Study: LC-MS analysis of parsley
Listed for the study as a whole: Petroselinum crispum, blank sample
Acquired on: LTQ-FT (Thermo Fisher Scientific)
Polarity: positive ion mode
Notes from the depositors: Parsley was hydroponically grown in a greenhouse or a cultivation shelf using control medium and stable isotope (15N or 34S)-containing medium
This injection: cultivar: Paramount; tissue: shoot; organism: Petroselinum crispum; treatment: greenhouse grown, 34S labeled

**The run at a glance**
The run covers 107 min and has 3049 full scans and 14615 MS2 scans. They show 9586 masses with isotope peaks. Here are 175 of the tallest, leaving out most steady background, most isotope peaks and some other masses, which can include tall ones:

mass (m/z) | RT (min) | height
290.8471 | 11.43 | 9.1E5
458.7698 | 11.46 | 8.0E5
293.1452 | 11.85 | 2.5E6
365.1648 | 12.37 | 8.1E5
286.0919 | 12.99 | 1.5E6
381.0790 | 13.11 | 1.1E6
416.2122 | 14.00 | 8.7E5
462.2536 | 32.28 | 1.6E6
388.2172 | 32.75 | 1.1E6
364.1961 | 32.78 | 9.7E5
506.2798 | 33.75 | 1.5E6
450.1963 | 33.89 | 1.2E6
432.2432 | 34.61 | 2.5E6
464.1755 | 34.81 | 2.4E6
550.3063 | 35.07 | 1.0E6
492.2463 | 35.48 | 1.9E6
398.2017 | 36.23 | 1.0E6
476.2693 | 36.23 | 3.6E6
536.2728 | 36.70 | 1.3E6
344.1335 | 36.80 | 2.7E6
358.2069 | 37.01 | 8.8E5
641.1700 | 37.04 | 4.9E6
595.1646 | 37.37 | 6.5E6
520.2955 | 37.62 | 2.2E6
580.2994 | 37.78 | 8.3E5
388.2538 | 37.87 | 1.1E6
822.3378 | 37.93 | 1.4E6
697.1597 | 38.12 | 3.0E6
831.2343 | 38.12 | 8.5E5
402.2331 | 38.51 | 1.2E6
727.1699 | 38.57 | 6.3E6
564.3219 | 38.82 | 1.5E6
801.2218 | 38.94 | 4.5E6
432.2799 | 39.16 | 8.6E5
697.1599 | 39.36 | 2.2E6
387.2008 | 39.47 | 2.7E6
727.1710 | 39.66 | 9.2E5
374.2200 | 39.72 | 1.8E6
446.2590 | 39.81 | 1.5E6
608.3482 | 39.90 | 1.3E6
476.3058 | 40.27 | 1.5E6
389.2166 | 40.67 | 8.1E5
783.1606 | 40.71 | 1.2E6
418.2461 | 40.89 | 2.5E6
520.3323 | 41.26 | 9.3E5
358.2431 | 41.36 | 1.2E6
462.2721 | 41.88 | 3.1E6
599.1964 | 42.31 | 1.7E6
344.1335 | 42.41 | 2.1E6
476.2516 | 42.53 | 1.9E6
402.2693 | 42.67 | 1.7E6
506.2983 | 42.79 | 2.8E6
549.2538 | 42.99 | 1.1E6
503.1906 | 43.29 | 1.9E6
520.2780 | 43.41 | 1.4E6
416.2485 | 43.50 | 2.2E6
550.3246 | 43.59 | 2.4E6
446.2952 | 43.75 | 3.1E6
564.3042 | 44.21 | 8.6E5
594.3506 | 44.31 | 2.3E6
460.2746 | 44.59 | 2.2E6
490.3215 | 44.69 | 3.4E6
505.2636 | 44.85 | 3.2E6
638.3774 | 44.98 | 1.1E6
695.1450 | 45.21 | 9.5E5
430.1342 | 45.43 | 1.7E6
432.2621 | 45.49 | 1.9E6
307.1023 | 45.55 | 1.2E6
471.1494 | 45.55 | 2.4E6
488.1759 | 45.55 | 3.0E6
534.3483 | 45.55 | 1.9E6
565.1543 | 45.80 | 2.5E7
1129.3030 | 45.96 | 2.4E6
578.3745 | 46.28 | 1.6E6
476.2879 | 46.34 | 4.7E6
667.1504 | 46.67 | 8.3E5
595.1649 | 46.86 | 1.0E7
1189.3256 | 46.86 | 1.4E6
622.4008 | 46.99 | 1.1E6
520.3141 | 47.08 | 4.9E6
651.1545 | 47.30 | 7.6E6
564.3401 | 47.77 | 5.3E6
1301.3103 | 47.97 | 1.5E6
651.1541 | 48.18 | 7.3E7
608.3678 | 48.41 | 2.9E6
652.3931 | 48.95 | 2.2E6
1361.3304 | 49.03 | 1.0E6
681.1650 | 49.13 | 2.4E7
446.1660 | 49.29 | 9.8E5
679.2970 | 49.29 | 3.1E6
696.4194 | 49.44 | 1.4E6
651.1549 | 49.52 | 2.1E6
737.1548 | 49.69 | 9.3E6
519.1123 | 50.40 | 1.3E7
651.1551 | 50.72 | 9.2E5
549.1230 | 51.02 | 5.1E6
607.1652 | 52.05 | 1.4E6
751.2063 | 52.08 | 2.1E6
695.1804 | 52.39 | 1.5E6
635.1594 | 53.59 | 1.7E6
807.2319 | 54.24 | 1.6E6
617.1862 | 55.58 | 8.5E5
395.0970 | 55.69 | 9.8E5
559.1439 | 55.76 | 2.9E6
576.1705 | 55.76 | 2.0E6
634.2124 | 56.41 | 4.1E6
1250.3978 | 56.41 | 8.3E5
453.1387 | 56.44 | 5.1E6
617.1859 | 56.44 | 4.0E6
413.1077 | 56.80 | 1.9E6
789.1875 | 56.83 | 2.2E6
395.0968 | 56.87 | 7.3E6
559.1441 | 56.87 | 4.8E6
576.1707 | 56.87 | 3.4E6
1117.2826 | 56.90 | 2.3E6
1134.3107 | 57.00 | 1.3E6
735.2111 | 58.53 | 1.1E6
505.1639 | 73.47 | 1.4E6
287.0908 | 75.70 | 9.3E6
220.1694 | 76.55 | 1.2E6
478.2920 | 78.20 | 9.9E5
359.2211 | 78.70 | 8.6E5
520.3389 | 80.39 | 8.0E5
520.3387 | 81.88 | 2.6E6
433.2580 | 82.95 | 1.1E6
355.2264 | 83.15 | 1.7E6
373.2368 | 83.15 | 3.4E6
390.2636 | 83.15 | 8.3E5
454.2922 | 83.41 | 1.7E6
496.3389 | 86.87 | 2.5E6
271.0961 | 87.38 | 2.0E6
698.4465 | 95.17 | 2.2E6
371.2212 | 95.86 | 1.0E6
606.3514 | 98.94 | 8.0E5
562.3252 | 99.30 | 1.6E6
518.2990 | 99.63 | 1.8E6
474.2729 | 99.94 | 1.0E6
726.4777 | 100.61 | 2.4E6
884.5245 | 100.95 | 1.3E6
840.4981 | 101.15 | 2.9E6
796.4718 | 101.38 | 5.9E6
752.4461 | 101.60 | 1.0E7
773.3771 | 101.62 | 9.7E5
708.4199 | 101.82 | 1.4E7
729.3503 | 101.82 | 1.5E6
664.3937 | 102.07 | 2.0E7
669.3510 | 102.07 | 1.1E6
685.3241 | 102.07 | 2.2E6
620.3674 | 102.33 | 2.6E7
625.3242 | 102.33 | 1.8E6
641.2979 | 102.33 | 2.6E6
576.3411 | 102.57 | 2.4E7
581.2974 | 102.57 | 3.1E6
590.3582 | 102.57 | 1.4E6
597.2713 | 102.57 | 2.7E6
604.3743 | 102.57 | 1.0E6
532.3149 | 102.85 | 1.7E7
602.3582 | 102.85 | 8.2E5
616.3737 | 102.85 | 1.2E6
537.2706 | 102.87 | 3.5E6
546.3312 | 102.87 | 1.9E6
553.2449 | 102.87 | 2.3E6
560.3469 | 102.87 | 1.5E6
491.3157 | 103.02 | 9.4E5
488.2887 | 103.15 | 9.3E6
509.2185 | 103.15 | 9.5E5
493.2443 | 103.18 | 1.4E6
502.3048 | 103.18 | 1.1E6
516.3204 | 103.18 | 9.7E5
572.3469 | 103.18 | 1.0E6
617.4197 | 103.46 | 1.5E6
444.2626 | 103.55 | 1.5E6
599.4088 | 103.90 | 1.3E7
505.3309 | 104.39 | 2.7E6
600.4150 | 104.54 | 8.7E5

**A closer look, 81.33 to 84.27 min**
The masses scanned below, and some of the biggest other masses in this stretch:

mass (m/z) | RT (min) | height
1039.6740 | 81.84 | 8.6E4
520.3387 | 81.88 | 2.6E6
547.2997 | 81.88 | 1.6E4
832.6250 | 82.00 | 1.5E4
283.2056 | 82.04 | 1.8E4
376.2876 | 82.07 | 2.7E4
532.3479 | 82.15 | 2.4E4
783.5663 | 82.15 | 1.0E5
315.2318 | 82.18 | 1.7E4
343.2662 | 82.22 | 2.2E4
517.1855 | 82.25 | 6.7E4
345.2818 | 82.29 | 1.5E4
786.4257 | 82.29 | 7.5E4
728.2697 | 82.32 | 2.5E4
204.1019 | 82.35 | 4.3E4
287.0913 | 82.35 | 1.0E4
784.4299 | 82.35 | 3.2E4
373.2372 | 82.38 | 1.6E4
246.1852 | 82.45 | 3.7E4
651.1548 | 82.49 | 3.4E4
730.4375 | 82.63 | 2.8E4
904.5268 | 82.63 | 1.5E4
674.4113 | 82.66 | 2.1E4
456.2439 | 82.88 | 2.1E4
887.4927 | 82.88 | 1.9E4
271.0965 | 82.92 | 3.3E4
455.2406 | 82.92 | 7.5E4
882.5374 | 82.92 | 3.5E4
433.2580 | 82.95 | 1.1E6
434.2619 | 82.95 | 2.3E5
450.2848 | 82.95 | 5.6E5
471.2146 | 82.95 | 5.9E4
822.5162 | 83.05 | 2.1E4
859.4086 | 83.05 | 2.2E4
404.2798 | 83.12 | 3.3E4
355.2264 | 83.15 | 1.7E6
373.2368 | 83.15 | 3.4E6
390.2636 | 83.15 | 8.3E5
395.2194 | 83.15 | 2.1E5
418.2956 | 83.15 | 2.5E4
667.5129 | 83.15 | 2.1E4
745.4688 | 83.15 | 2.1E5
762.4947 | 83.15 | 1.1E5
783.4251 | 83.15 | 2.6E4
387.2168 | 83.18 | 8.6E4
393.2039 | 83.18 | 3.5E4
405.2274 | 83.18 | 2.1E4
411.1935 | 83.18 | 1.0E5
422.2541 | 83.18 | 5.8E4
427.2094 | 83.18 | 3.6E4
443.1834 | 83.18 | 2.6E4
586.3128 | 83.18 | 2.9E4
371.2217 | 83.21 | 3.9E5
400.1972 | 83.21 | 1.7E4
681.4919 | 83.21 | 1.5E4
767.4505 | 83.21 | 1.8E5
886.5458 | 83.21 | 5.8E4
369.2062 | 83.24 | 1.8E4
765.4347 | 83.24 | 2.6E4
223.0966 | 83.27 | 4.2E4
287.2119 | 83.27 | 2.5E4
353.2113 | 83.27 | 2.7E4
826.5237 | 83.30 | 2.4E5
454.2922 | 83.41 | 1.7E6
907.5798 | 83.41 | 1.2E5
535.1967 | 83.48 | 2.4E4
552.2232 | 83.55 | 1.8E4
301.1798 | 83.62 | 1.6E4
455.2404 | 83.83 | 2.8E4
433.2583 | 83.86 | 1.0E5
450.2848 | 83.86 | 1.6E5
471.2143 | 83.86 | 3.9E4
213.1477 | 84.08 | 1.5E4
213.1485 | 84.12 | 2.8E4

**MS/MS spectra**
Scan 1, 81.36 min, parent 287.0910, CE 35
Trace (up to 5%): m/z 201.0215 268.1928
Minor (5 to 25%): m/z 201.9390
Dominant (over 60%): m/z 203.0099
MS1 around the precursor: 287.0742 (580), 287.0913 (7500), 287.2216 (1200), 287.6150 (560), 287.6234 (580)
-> The ion is C16H15O5+. This scan alone may not settle the call. Some main peaks are unassigned, so the spectrum may be mixed.

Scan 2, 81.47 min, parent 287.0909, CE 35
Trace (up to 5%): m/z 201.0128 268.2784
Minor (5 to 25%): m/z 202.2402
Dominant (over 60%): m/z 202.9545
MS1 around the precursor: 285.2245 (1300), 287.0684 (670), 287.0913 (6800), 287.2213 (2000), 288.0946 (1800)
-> The ion is C16H15O5+. This scan alone may not settle the call. Some main peaks are unassigned, so the spectrum may be mixed.

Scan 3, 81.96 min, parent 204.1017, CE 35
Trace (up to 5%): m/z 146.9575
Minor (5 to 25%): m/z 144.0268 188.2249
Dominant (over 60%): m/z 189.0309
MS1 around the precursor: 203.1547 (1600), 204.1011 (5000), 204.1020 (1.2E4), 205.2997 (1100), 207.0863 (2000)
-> The ion is C12H14NO2+. This scan alone may not settle the call. Some main peaks are unassigned, so the spectrum may be mixed.

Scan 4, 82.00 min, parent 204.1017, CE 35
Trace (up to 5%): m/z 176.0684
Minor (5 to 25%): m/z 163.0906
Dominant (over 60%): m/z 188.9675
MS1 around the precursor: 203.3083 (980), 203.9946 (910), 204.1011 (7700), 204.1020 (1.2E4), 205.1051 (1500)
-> The ion is C12H14NO2+. This scan alone may not settle the call. Some main peaks are unassigned, so the spectrum may be mixed.

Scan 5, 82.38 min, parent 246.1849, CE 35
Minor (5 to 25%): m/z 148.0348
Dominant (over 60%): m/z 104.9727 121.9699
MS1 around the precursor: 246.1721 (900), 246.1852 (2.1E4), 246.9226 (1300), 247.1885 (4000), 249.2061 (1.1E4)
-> The ion is C16H24NO+. This scan alone may not settle the call. Some main peaks are unassigned, so the spectrum may be mixed.

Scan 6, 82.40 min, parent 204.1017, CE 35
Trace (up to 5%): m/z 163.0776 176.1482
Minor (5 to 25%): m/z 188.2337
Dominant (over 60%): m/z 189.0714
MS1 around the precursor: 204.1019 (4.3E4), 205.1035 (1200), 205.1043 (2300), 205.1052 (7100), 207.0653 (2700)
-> The ion is C12H14NO2+. This scan alone may not settle the call. Some main peaks are unassigned, so the spectrum may be mixed.

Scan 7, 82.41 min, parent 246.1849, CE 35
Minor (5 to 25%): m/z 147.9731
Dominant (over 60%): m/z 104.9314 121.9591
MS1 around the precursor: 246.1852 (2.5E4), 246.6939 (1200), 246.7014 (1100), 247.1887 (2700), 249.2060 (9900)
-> The ion is C16H24NO+. This scan alone may not settle the call. Some main peaks are unassigned, so the spectrum may be mixed.

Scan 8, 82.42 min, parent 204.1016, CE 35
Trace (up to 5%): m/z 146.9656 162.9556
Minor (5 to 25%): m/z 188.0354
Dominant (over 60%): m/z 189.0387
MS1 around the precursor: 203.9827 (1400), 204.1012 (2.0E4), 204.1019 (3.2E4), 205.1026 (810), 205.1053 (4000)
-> The ion is C12H14NO2+. This scan alone may not settle the call. Some main peaks are unassigned, so the spectrum may be mixed.

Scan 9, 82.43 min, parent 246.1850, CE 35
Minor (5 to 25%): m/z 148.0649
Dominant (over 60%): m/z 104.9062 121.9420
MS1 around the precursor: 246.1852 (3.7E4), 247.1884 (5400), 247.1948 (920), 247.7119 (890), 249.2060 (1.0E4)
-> Ion formula probably C16H24NO+. Some main peaks are unassigned, so the spectrum may be mixed.

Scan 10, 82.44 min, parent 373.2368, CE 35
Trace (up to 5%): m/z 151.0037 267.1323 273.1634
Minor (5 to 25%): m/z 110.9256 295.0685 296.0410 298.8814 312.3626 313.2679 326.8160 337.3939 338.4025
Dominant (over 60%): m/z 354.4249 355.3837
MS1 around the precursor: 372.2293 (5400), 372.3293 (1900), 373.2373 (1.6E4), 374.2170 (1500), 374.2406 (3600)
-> The ion is C23H33O4+. This scan alone may not settle the call. Some main peaks are unassigned, so the spectrum may be mixed.

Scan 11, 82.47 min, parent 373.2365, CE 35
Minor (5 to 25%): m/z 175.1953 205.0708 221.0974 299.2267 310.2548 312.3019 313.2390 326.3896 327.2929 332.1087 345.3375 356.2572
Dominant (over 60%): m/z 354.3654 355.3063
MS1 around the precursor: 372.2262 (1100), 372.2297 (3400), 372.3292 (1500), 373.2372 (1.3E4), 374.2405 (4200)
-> The ion is C23H33O4+. This scan alone may not settle the call. Some main peaks are unassigned, so the spectrum may be mixed.

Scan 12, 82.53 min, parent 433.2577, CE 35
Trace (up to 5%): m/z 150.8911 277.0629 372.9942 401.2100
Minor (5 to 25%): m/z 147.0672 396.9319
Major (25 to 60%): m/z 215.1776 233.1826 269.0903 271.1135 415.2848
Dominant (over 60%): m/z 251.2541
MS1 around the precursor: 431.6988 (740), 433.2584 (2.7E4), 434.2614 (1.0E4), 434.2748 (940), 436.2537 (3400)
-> The ion is C25H37O6+. This scan alone may not settle the call. Some main peaks are unassigned, so the spectrum may be mixed.

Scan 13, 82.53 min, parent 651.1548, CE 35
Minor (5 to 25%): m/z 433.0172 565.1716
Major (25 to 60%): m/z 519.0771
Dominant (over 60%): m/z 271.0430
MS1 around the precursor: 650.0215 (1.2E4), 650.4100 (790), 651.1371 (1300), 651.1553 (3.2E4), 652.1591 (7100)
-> The ion is C29H31O17+. This scan alone may not settle the call.

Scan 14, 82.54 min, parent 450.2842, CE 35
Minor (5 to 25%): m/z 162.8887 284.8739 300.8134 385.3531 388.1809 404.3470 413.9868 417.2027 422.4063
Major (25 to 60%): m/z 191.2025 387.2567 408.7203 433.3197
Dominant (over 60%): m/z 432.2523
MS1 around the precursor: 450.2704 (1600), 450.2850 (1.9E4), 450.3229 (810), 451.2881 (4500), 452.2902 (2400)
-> Ion formula probably C25H40NO6+. This ion alone may not settle the call. Some main peaks are unassigned, so the spectrum may be mixed.

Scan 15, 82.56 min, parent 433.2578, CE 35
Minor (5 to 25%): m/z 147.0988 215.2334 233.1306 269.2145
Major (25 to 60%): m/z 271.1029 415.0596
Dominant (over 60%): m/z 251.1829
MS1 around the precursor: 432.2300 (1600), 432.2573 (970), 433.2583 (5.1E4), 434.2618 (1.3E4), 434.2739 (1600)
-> The ion is C25H37O6+. This scan alone may not settle the call.

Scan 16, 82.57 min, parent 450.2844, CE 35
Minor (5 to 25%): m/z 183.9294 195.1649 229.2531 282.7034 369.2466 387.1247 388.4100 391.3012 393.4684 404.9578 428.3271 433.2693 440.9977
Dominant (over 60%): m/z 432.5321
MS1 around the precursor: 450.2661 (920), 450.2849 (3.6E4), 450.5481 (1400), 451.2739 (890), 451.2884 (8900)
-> The ion is C25H40NO6+. This ion alone may not settle the call. Some main peaks are unassigned, so the spectrum may be mixed.

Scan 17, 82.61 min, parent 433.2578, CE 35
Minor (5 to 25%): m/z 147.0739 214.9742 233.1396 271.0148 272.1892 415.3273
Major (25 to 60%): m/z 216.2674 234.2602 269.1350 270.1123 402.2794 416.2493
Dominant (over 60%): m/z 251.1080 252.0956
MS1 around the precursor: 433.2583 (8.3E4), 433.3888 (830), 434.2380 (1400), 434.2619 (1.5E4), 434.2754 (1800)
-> The ion is C25H37O6+. This scan alone may not settle the call. Some main peaks are unassigned, so the spectrum may be mixed.

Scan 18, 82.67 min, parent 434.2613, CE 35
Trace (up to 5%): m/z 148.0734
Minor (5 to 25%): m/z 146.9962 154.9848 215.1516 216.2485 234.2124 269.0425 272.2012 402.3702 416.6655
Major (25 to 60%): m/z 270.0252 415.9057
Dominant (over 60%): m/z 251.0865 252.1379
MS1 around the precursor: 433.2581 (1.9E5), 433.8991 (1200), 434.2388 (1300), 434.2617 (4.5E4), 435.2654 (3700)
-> The ion is C25H37O6+. The selected precursor is its M+1 isotope peak.

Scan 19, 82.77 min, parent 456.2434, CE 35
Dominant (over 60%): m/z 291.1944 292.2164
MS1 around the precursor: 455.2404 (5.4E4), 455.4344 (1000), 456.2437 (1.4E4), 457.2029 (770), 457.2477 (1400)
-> Ion formula probably C25H36NaO6+. The selected precursor is its M+1 isotope peak.

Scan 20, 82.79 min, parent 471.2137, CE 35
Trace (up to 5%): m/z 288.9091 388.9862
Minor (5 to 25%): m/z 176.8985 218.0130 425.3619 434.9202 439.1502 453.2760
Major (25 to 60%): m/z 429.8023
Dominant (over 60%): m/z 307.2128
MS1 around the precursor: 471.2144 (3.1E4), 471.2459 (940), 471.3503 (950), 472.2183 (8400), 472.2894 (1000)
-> This mass peaks at the same time as that of scan 12, and together they fit one molecule, C25H36O6, as [M+H]+ there and [M+K]+ here. The ion is then C25H36KO6+.
Peak assignments: m/z 218.0130 C13H7KO+•; m/z 307.2128 C15H31O6+

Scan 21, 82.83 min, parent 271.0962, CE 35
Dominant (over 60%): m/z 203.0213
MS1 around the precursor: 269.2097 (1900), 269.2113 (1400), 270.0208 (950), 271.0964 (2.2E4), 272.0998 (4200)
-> Ion formula probably C16H15O4+. This ion alone may not settle the call. Some main peaks are unassigned, so the spectrum may be mixed.

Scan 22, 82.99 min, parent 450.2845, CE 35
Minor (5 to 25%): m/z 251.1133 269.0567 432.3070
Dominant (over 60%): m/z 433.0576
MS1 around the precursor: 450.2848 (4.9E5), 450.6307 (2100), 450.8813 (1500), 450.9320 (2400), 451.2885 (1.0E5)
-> Ion formula probably C25H40NO6+. This ion alone may not settle the call. Some main peaks are unassigned, so the spectrum may be mixed.

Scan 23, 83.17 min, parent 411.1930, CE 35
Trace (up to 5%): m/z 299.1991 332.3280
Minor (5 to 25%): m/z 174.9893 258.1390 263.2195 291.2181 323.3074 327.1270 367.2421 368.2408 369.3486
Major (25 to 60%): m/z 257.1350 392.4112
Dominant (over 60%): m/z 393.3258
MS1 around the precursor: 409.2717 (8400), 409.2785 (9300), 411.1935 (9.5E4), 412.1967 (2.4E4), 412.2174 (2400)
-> Ion formula probably C23H32KO4+. This ion alone may not settle the call. Some main peaks are unassigned, so the spectrum may be mixed.

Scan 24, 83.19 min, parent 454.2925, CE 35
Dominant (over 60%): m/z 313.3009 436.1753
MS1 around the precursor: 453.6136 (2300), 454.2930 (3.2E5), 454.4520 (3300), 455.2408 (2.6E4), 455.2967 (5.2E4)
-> The ion is C21H45NO7P+. Some main peaks are unassigned, so the spectrum may be mixed.

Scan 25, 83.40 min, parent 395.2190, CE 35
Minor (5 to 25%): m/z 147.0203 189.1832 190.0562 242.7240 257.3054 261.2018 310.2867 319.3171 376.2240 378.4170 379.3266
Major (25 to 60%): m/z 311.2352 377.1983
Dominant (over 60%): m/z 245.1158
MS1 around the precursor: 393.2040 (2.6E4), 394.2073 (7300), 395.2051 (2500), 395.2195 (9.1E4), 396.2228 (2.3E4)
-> This mass peaks at the same time as that of scan 23, and together they fit one molecule, C23H32O4, as [M+K]+ there and [M+Na]+ here. So this ion is probably C23H32NaO4+.
Peak assignments: m/z 245.1158 C13H18NaO3+; m/z 311.2352 C20H32NaO+ (loss of C3O3)

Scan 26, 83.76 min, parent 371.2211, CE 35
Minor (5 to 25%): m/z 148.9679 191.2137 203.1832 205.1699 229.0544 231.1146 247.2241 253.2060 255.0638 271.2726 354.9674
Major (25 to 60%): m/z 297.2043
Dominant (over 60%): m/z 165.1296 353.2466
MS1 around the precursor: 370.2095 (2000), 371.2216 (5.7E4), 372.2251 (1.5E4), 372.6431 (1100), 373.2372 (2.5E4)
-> The ion is C23H31O4+. This scan alone may not settle the call. Some main peaks are unassigned, so the spectrum may be mixed.

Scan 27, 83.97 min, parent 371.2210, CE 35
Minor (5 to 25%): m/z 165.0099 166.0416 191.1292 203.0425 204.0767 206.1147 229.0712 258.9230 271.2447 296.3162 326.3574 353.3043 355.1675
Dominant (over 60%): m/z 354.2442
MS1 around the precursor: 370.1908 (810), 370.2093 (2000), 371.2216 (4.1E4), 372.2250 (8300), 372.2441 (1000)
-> The ion is C23H31O4+. This scan alone may not settle the call. Some main peaks are unassigned, so the spectrum may be mixed.

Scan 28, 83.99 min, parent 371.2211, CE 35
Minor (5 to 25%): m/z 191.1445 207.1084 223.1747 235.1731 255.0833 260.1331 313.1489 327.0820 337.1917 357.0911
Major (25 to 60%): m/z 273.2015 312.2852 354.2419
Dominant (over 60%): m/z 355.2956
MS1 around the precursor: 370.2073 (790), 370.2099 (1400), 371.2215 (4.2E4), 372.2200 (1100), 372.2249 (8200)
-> The ion is C23H31O4+. This scan alone may not settle the call. Some main peaks are unassigned, so the spectrum may be mixed.

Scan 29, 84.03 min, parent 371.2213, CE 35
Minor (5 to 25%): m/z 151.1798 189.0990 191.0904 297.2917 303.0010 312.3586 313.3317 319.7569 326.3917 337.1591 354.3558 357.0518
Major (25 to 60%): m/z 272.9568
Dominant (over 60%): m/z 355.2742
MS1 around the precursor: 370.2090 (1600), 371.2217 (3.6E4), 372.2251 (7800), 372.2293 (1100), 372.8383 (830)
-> The ion is C23H31O4+. This scan alone may not settle the call. Some main peaks are unassigned, so the spectrum may be mixed.

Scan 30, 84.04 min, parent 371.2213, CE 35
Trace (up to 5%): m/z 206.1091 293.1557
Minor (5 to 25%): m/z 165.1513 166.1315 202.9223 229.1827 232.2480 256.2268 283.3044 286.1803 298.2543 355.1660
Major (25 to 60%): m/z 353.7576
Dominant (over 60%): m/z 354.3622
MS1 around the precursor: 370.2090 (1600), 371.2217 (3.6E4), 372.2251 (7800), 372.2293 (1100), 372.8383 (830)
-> The ion is C23H31O4+. This scan alone may not settle the call. Some main peaks are unassigned, so the spectrum may be mixed.

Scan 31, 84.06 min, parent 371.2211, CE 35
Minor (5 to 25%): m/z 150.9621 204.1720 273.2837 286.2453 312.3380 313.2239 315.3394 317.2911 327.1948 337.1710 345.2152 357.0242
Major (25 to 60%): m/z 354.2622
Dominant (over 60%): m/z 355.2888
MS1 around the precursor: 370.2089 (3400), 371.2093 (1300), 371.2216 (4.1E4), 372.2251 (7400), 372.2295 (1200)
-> The ion is C23H31O4+. This scan alone may not settle the call. Some main peaks are unassigned, so the spectrum may be mixed.

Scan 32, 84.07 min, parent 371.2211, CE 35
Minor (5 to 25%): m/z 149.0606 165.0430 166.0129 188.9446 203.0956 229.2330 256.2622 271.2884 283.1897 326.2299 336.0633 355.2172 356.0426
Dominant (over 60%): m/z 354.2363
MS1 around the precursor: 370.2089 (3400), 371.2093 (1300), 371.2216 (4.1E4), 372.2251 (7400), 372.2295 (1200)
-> The ion is C23H31O4+. This scan alone may not settle the call. Some main peaks are unassigned, so the spectrum may be mixed.

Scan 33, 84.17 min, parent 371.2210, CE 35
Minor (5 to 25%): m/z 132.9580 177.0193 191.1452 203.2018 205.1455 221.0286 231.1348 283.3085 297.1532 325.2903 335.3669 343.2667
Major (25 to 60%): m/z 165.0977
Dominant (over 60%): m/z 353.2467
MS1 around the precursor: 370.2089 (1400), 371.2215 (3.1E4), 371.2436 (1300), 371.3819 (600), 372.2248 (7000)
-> The ion is C23H31O4+. This scan alone may not settle the call. Some main peaks are unassigned, so the spectrum may be mixed.

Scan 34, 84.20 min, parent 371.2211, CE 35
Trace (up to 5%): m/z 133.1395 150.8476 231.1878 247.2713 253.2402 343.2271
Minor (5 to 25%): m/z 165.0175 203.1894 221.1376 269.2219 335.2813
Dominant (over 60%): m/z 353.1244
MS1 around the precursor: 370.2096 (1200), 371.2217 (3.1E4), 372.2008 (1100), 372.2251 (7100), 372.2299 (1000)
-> The ion is C23H31O4+. This scan alone may not settle the call. Some main peaks are unassigned, so the spectrum may be mixed.

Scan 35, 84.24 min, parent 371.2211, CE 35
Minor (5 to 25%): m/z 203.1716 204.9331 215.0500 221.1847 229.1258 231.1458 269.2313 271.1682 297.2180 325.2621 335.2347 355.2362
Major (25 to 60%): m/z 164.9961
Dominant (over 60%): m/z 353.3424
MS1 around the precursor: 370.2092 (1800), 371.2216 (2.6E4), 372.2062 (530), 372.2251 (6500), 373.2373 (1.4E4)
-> The ion is C23H31O4+. This scan alone may not settle the call. Some main peaks are unassigned, so the spectrum may be mixed.

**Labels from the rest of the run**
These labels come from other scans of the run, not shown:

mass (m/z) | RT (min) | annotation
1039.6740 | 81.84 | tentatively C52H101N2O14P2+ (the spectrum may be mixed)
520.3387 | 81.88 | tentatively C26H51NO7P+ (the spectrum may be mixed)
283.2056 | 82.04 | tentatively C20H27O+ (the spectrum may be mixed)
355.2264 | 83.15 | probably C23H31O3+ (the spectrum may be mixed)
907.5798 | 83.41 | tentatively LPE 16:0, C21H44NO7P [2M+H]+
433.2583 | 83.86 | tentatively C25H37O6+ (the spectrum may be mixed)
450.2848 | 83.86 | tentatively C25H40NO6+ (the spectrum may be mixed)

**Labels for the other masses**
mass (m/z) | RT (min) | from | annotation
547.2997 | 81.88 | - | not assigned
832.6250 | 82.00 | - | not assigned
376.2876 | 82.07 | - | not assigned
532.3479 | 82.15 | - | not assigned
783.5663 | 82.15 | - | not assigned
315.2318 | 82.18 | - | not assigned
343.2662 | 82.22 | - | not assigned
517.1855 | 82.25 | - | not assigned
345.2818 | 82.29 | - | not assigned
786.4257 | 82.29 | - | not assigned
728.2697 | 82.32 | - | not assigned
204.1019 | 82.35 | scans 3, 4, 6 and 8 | probably C12H14NO2+ (the spectrum may be mixed)
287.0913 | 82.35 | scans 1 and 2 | probably C16H15O5+ (the spectrum may be mixed)
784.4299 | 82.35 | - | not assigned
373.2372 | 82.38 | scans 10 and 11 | probably C23H33O4+ (the spectrum may be mixed)
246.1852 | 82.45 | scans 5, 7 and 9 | probably C16H24NO+ (the spectrum may be mixed)
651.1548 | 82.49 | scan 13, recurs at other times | probably C29H31O17+ (perhaps background, or a peak's tail)
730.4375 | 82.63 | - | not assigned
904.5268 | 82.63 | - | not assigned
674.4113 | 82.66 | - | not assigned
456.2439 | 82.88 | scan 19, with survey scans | probably an isotope peak of 455.2406
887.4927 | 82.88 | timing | probably [2M+Na]+ of the molecule that gives 433.2580 (C25H36O6)
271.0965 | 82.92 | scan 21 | tentatively C16H15O4+ (the spectrum may be mixed)
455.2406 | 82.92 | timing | probably [M+Na]+ of the molecule that gives 433.2580 (C25H36O6)
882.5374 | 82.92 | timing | probably [2M+NH4]+ of the molecule that gives 433.2580 (C25H36O6)
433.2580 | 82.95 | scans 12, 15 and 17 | probably C25H37O6+ (the spectrum may be mixed), which with 455.2406, 471.2146, 887.4927 and 882.5374 fits [M+H]+ of C25H36O6
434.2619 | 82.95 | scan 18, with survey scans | probably an isotope peak of 433.2580
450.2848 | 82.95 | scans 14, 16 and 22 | tentatively C25H40NO6+ (the spectrum may be mixed)
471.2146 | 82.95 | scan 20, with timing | probably [M+K]+ of the molecule that gives 433.2580 (C25H36O6)
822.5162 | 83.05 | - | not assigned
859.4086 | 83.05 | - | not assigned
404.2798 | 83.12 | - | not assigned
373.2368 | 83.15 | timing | probably [M+H]+ of the molecule that gives 395.2194 (C23H32O4)
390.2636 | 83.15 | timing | probably [M+NH4]+ of the molecule that gives 395.2194 (C23H32O4)
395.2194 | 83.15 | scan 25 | probably C23H32NaO4+, which with 373.2368, 390.2636, 411.1935, 767.4505, 762.4947 and 783.4251 fits [M+Na]+ of C23H32O4
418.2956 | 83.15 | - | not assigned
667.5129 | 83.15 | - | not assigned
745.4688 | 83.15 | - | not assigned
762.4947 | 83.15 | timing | probably [2M+NH4]+ of the molecule that gives 395.2194 (C23H32O4)
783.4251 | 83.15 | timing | probably [2M+K]+ of the molecule that gives 395.2194 (C23H32O4)
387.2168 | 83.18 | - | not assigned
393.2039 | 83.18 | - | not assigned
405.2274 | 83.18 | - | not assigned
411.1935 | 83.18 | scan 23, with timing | probably [M+K]+ of the molecule that gives 395.2194 (C23H32O4)
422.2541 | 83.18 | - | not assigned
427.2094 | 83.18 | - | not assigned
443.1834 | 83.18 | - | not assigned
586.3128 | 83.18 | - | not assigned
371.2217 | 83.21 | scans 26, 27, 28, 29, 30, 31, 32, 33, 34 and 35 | probably C23H31O4+ (the spectrum may be mixed)
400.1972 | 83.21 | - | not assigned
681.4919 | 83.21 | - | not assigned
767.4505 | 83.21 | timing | probably [2M+Na]+ of the molecule that gives 395.2194 (C23H32O4)
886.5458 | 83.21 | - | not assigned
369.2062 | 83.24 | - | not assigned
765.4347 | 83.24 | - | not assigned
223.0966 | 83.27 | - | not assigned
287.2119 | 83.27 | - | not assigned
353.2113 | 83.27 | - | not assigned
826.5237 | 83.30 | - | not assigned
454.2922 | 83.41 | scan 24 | probably C21H45NO7P+ (the spectrum may be mixed)
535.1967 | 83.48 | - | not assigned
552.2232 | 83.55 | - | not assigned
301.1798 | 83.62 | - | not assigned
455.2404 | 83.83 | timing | probably [M+Na]+ of the molecule that gives 450.2848 (tentatively C25H36O6)
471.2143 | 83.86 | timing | probably [M+K]+ of the molecule that gives 450.2848 (tentatively C25H36O6)
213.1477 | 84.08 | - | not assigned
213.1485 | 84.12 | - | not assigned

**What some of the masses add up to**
- At 82.95 min, 5 masses probably come from one molecule, C25H36O6: 433.2580 [M+H]+, 455.2406 [M+Na]+, 471.2146 [M+K]+, 887.4927 [2M+Na]+ and 882.5374 [2M+NH4]+.
- At 83.15 min, 7 masses probably come from one molecule, C23H32O4: 395.2194 [M+Na]+, 373.2368 [M+H]+, 390.2636 [M+NH4]+, 411.1935 [M+K]+, 767.4505 [2M+Na]+, 762.4947 [2M+NH4]+ and 783.4251 [2M+K]+.
- At 83.86 min, 3 masses probably come from one molecule, C25H36O6: 450.2848 [M+NH4]+, 455.2404 [M+Na]+ and 471.2143 [M+K]+.